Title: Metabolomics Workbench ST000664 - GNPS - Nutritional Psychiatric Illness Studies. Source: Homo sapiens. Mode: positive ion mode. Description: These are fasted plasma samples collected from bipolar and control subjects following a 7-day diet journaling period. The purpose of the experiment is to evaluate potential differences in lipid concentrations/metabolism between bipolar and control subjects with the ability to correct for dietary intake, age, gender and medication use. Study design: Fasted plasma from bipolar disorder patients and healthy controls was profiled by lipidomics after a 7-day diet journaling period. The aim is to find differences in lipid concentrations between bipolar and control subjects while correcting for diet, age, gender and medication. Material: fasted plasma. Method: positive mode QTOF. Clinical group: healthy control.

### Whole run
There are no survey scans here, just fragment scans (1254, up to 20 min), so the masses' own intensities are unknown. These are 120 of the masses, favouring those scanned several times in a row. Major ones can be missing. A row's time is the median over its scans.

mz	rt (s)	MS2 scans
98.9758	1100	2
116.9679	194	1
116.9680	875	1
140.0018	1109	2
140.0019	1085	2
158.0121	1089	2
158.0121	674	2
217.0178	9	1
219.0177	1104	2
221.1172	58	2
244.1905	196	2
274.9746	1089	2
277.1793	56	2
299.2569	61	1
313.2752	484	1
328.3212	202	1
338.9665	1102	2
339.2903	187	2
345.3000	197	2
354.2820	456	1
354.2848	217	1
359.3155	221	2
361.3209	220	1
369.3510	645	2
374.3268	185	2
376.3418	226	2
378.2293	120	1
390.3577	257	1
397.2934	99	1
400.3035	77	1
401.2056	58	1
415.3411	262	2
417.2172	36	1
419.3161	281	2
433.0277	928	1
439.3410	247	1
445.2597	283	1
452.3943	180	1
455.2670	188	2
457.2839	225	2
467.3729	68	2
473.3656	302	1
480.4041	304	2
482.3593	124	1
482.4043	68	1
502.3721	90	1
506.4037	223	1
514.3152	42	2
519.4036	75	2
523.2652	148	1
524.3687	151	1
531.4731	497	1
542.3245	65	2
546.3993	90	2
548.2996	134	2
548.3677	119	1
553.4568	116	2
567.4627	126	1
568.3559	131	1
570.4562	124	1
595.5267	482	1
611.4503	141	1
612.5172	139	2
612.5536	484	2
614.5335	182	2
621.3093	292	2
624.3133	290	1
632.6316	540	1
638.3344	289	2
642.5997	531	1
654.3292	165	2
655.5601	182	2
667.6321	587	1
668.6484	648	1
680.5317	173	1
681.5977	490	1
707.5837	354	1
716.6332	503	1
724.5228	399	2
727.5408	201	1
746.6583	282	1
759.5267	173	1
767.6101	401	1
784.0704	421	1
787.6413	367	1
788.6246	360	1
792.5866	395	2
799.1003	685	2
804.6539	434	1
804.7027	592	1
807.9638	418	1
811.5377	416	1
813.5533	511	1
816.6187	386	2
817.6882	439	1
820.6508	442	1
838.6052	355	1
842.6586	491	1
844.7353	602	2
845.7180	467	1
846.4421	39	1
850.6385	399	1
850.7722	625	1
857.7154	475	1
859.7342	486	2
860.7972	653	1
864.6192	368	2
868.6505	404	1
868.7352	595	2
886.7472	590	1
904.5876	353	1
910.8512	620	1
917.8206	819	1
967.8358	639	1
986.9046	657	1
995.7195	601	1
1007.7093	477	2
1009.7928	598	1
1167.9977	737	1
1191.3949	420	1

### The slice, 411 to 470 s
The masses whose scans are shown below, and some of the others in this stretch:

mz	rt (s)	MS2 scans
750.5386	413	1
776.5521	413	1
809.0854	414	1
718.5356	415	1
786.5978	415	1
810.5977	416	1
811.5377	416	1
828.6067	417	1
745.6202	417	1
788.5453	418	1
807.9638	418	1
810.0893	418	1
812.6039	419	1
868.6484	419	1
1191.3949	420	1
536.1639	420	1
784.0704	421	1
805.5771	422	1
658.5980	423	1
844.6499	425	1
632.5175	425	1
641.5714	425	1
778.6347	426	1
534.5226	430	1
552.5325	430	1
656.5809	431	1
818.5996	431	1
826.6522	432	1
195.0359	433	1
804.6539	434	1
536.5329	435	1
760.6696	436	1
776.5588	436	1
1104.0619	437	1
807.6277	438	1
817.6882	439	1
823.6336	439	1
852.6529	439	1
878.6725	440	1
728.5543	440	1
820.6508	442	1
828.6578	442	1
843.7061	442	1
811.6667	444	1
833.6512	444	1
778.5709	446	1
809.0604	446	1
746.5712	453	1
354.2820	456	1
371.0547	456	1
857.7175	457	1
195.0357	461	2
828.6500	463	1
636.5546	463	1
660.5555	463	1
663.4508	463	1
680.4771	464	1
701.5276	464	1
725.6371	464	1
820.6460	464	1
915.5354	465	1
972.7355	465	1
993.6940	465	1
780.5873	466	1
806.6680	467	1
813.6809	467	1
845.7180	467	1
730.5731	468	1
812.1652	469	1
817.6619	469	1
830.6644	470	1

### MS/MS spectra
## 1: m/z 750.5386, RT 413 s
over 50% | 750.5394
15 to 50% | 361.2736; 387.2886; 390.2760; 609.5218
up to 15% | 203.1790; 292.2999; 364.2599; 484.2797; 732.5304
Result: Ion C43H77NO7P+, likely [M+H]+ of C43H76NO7P; structure open. Likely class: Glycerophospholipids.
Annotated peaks: 750.5394 C43H77NO7P+ (precursor) | 732.5304 C43H75NO6P+ (loss of H2O) | 484.2797 C25H43NO6P+ | 390.2760 C20H41NO4P+ | 387.2886 C25H39O3+ | 364.2599 C18H39NO4P+ | 361.2736 C23H37O3+ | 292.2999 C20H38N+ | 203.1790 C15H23+

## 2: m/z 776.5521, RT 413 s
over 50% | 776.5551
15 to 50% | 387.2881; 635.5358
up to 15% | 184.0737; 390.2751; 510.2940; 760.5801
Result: The ion is C45H79NO7P+. Likely class: Glycerophospholipids.
Annotated peaks: 776.5551 C45H79NO7P+ (precursor) | 390.2751 C20H41NO4P+ | 387.2881 C25H39O3+ | 184.0737 C5H15NO4P+

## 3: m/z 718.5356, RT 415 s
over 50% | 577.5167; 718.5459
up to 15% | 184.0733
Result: The ion is C39H77NO8P+.
Annotated peaks: 718.5459 C39H77NO8P+ (precursor) | 577.5167 C37H69O4+ | 184.0733 C5H15NO4P+

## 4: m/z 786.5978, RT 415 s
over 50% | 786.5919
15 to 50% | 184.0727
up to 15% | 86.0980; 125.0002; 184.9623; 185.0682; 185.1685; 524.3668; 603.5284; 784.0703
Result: phosphatidylcholine; PC 36:2; C44H84NO8P; [M+H]+.
Annotated peaks: 184.0727 C5H15NO4P+ | 125.0002 C2H6O4P+

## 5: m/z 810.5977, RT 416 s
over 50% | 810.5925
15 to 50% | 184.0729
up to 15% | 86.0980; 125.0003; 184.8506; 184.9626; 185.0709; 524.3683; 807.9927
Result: PC 38:4, C46H84NO8P, [M+H]+; phosphatidylcholine by its class-specific fragments.
Annotated peaks: 524.3683 C26H55NO7P+ | 184.0729 C5H15NO4P+ | 125.0003 C2H6O4P+

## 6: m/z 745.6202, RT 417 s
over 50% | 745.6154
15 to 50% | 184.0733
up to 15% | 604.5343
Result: SM 37:1;O2, C42H85N2O6P, [M+H]+; sphingomyelin by its class-specific fragments. Sum composition; the individual chains are not resolved.
Annotated peaks: 745.6154 C42H86N2O6P+ (precursor) | 184.0733 C5H15NO4P+

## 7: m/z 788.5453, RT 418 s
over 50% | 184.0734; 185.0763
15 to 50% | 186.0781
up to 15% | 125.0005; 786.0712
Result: Likely the lipid PS 36:2 (C42H78NO10P, [M+H]+).
Annotated peaks: 184.0734 C5H15NO4P+ | 125.0005 C2H6O4P+

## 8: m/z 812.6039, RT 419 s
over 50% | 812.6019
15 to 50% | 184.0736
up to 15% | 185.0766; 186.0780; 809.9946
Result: Likely the lipid PC 38:4 (C46H84NO8P, [M+H]+). The selected precursor is its M+2 isotope peak.

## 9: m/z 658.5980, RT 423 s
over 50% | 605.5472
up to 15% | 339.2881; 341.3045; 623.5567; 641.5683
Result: Ion formula probably C39H80NO6+.
Annotated peaks: 641.5683 C39H77O6+ (loss of NH3) | 605.5472 C39H73O4+ (loss of 2 H2O + NH3) | 341.3045 C21H41O3+ | 339.2881 C21H39O3+

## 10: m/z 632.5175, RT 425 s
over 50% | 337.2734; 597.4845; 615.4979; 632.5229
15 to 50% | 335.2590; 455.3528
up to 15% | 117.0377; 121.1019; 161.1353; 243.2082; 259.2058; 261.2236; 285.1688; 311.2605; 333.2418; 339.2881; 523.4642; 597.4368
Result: Ion C39H70NO5+, likely [M+NH4]+ of C39H66O5; structure open. Likely class: Glycerolipids. A better scan would help confirm this.
Annotated peaks: 632.5229 C39H70NO5+ (precursor) | 615.4979 C39H67O5+ (loss of NH3) | 597.4845 C39H65O4+ (loss of H2O + NH3) | 339.2881 C21H39O3+ | 337.2734 C21H37O3+ | 335.2590 C21H35O3+ | 333.2418 C21H33O3+ | 311.2605 C19H35O3+ | 285.1688 C15H25O5+ | 261.2236 C18H29O+ | 259.2058 C18H27O+ | 121.1019 C9H13+

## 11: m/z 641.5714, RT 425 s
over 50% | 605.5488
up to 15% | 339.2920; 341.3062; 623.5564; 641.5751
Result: Ion formula probably C39H77O6+.
Annotated peaks: 641.5751 C39H77O6+ (precursor) | 605.5488 C39H73O4+ (loss of 2 H2O) | 341.3062 C21H41O3+ | 339.2920 C21H39O3+

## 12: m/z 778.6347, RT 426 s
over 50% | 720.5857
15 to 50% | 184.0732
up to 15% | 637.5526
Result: Ion formula probably C42H89N3O7P+. A better scan would help confirm this.

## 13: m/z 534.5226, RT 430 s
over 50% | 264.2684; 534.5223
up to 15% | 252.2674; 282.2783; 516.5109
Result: The ion is C35H68NO2+. Likely class: Sphingolipids.
Annotated peaks: 534.5223 C35H68NO2+ (precursor) | 282.2783 C18H36NO+ | 264.2684 C18H34N+ | 252.2674 C17H34N+

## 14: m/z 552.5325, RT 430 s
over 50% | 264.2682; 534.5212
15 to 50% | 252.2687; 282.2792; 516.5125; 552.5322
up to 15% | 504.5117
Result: [M+H]+ of Cer 18:1;O2/17:0, C35H69NO3 (rule-based lipid annotation).
Annotated peaks: 552.5322 C35H70NO3+ (precursor) | 516.5125 C35H66NO+ (loss of 2 H2O) | 504.5117 C34H66NO+ (loss of CH4O2) | 282.2792 C18H36NO+ | 264.2682 C18H34N+ | 252.2687 C17H34N+

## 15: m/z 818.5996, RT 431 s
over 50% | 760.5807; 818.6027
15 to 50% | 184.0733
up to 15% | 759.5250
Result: Tentatively the lipid PC O-40:7 (C48H84NO7P, [M+H]+).
Annotated peaks: 818.6027 C48H85NO7P+ (precursor) | 760.5807 C46H81O6P+• | 184.0733 C5H15NO4P+

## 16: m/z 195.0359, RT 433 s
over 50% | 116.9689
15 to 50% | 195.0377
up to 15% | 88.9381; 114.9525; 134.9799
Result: Likely inorganic or metal-containing ion.

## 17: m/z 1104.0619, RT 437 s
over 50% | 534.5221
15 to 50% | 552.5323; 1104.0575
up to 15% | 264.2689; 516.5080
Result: Ion formula probably C70H139N2O6+. Much of the strong signal is not assigned to this ion.

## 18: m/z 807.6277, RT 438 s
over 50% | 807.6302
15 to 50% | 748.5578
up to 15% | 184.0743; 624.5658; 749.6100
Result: Likely the lipid SM 40:2;O2 (C45H89N2O6P, [M+Na]+). A better scan would help confirm this.
Annotated peaks: 807.6302 C45H89N2NaO6P+ (precursor) | 748.5578 C42H80NNaO6P+ (loss of C3H9N)

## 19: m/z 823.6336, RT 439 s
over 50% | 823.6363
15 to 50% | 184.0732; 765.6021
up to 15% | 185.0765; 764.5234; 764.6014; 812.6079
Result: Tentatively the lipid PC O-40:5 (C48H88NO7P, [M+H]+). The selected precursor is its M+1 isotope peak.

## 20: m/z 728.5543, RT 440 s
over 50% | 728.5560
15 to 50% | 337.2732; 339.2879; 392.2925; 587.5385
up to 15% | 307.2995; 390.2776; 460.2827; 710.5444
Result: Tentatively the lipid PE O-36:3 (C41H78NO7P, [M+H]+).
Annotated peaks: 728.5560 C41H79NO7P+ (precursor) | 710.5444 C41H77NO6P+ (loss of H2O) | 587.5385 C39H71O3+ | 460.2827 C23H43NO6P+ | 392.2925 C20H43NO4P+ | 339.2879 C21H39O3+ | 337.2732 C21H37O3+ | 307.2995 C21H39O+

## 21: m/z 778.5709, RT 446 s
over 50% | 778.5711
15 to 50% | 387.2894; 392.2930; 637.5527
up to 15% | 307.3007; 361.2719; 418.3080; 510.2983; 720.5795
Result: Tentatively the lipid PE O-40:6 (C45H80NO7P, [M+H]+).
Annotated peaks: 778.5711 C45H81NO7P+ (precursor) | 510.2983 C27H45NO6P+ | 418.3080 C22H45NO4P+ | 387.2894 C25H39O3+ | 361.2719 C23H37O3+ | 307.3007 C21H39O+

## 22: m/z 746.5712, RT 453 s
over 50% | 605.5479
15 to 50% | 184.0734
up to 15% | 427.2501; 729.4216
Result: Ion formula probably C41H81NO8P+. A better scan would help confirm this.
Annotated peaks: 605.5479 C39H73O4+ | 184.0734 C5H15NO4P+

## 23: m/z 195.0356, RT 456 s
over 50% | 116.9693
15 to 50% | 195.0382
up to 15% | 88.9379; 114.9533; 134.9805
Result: Likely inorganic or metal-containing ion.

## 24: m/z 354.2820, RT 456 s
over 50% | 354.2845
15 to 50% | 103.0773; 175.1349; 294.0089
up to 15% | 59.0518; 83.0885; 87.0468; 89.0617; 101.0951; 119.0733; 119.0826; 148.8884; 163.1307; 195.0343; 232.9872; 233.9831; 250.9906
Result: Ion formula probably C17H40NO6+. A better scan would help confirm this.

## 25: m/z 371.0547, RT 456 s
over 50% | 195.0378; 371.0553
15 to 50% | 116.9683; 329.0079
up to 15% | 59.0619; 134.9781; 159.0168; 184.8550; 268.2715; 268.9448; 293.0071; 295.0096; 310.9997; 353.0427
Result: Likely metal adduct ion.

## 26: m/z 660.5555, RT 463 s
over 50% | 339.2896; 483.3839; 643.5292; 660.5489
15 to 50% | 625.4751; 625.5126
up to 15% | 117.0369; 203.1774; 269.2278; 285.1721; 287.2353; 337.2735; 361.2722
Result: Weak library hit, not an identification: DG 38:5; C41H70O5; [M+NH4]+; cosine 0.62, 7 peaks. Formula: undetermined.

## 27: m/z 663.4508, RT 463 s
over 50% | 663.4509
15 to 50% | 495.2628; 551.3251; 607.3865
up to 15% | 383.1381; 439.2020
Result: The ion is C42H64O4P+. A better scan would help confirm this.

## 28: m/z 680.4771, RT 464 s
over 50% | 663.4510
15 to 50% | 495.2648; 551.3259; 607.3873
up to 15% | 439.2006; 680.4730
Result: [M+NH4]+ of C42H63O4P; probably Tris(2,4-di-tert-butylphenyl)phosphate, CC(C)(C)c1ccc(OP(=O)(Oc2ccc(C(C)(C)C)cc2C(C)(C)C)Oc2ccc(C(C)(C)C)cc2C(C)(C)C)c(C(C)(C)C)c1 or a near isomer.
Ranked candidates for C42H63O4P [M+NH4]+: 41% Tris(2,4-di-tert-butylphenyl)phosphate, CC(C)(C)c1ccc(OP(=O)(Oc2ccc(C(C)(C)C)cc2C(C)(C)C)Oc2ccc(C(C)(C)C)cc2C(C)(C)C)c(C(C)(C)C)c1 | 4% tris(3,5-ditert-butylphenyl) phosphate, CC(C)(C)c1cc(OP(=O)(Oc2cc(C(C)(C)C)cc(C(C)(C)C)c2)Oc2cc(C(C)(C)C)cc(C(C)(C)C)c2)cc(C(C)(C)C)c1 | 55% other
Annotated peaks: 663.4510 C42H64O4P+ (loss of NH3) | 551.3259 C34H48O4P+ | 495.2648 C30H40O4P+

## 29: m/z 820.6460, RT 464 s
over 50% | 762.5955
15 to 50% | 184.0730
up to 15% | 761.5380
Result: Ion formula probably C45H91NO9P+. This ion alone may not settle the call.

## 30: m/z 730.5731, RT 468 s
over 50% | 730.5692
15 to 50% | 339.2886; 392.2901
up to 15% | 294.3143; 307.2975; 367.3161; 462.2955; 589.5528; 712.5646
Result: Level 3: C41H80NO7P | [M+H]+ | PE O-36:2 or isomer.
Annotated peaks: 730.5692 C41H81NO7P+ (precursor) | 712.5646 C41H79NO6P+ (loss of H2O) | 589.5528 C39H73O3+ | 462.2955 C23H45NO6P+ | 392.2901 C24H40O4+• | 339.2886 C21H39O3+ | 294.3143 C20H40N+

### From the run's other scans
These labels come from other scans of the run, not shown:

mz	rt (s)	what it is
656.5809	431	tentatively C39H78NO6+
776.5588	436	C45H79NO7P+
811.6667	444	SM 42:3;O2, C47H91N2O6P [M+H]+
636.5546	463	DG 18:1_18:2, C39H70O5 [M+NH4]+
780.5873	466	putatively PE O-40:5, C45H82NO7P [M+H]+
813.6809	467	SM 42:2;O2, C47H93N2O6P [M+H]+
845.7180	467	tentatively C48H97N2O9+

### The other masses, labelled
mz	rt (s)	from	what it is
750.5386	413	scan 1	probably C43H76NO7P [M+H]+
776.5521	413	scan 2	C45H79NO7P+
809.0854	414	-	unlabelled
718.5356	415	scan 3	C39H77NO8P+
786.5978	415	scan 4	PC 36:2, C44H84NO8P [M+H]+
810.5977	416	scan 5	PC 38:4, C46H84NO8P [M+H]+
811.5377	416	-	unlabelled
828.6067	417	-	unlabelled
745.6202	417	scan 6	SM 37:1;O2, C42H85N2O6P [M+H]+
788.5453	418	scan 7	likely PS 36:2, C42H78NO10P [M+H]+
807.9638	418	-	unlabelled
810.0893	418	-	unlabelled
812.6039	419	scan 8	perhaps an isotope peak of C46H85NO8P+
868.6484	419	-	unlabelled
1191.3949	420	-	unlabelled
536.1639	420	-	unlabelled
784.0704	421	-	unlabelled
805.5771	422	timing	probably [M+NH4]+ of the molecule that gives 788.5453 (likely PS 36:2)
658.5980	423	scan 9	tentatively C39H80NO6+
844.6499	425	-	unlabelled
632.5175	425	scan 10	probably C39H66O5 [M+NH4]+
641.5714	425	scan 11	tentatively C39H77O6+
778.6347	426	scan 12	tentatively C42H89N3O7P+
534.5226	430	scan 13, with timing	probably [M+H-H2O]+ of the molecule that gives 552.5325 (Cer 18:1;O2/17:0)
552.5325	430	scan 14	Cer 18:1;O2/17:0, C35H69NO3 [M+H]+
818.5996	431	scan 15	tentatively PC O-40:7, C48H84NO7P [M+H]+
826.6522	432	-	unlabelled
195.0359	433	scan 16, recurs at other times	probably an inorganic or metal-containing ion (perhaps background, or a peak's tail)
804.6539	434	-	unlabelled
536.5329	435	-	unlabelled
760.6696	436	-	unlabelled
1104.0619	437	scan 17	tentatively C70H139N2O6+ (the spectrum may be mixed)
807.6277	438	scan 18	likely SM 40:2;O2, C45H89N2O6P [M+Na]+
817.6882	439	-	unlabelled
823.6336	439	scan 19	perhaps an isotope peak of C48H89NO7P+
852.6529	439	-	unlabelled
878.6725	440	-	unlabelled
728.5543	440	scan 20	tentatively PE O-36:3, C41H78NO7P [M+H]+
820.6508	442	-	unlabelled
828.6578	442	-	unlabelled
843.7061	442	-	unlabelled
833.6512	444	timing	probably [M+Na]+ of the molecule that gives 811.6667 (SM 42:3;O2)
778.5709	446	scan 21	tentatively PE O-40:6, C45H80NO7P [M+H]+
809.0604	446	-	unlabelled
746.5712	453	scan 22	tentatively C41H81NO8P+
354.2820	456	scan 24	tentatively C17H40NO6+
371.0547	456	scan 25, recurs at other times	probably a metal adduct ion (perhaps background, or a peak's tail)
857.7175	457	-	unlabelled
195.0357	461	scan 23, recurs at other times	probably an inorganic or metal-containing ion (perhaps background, or a peak's tail)
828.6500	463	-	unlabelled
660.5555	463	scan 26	unlabelled
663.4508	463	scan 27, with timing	probably [M+H]+ of the molecule that gives 680.4771 (likely Tris(2,4-di-tert-butylphenyl)phosphate or an isomer), usually a lab contaminant
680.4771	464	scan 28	likely Tris(2,4-di-tert-butylphenyl)phosphate or an isomer, C42H63O4P [M+NH4]+, usually a lab contaminant
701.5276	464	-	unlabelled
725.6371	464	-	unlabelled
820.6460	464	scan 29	tentatively C45H91NO9P+
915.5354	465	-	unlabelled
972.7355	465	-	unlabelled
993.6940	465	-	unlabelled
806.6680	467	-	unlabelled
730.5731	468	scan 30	tentatively PE O-36:2 or an isomer, C41H80NO7P [M+H]+
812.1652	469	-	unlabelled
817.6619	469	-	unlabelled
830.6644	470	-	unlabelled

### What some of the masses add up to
- At 418 s, 2 masses probably come from one molecule, likely PS 36:2 (C42H78NO10P): 788.5453 [M+H]+ and 805.5771 [M+NH4]+.
- At 430 s, 2 masses probably come from one molecule, Cer 18:1;O2/17:0 (C35H69NO3): 552.5325 [M+H]+ and 534.5226 [M+H-H2O]+.
- At 444 s, 2 masses probably come from one molecule, SM 42:3;O2 (C47H91N2O6P): 811.6667 [M+H]+ and 833.6512 [M+Na]+.
- At 464 s, 2 masses probably come from one molecule, likely Tris(2,4-di-tert-butylphenyl)phosphate or an isomer (C42H63O4P), usually a lab contaminant: 680.4771 [M+NH4]+ and 663.4508 [M+H]+.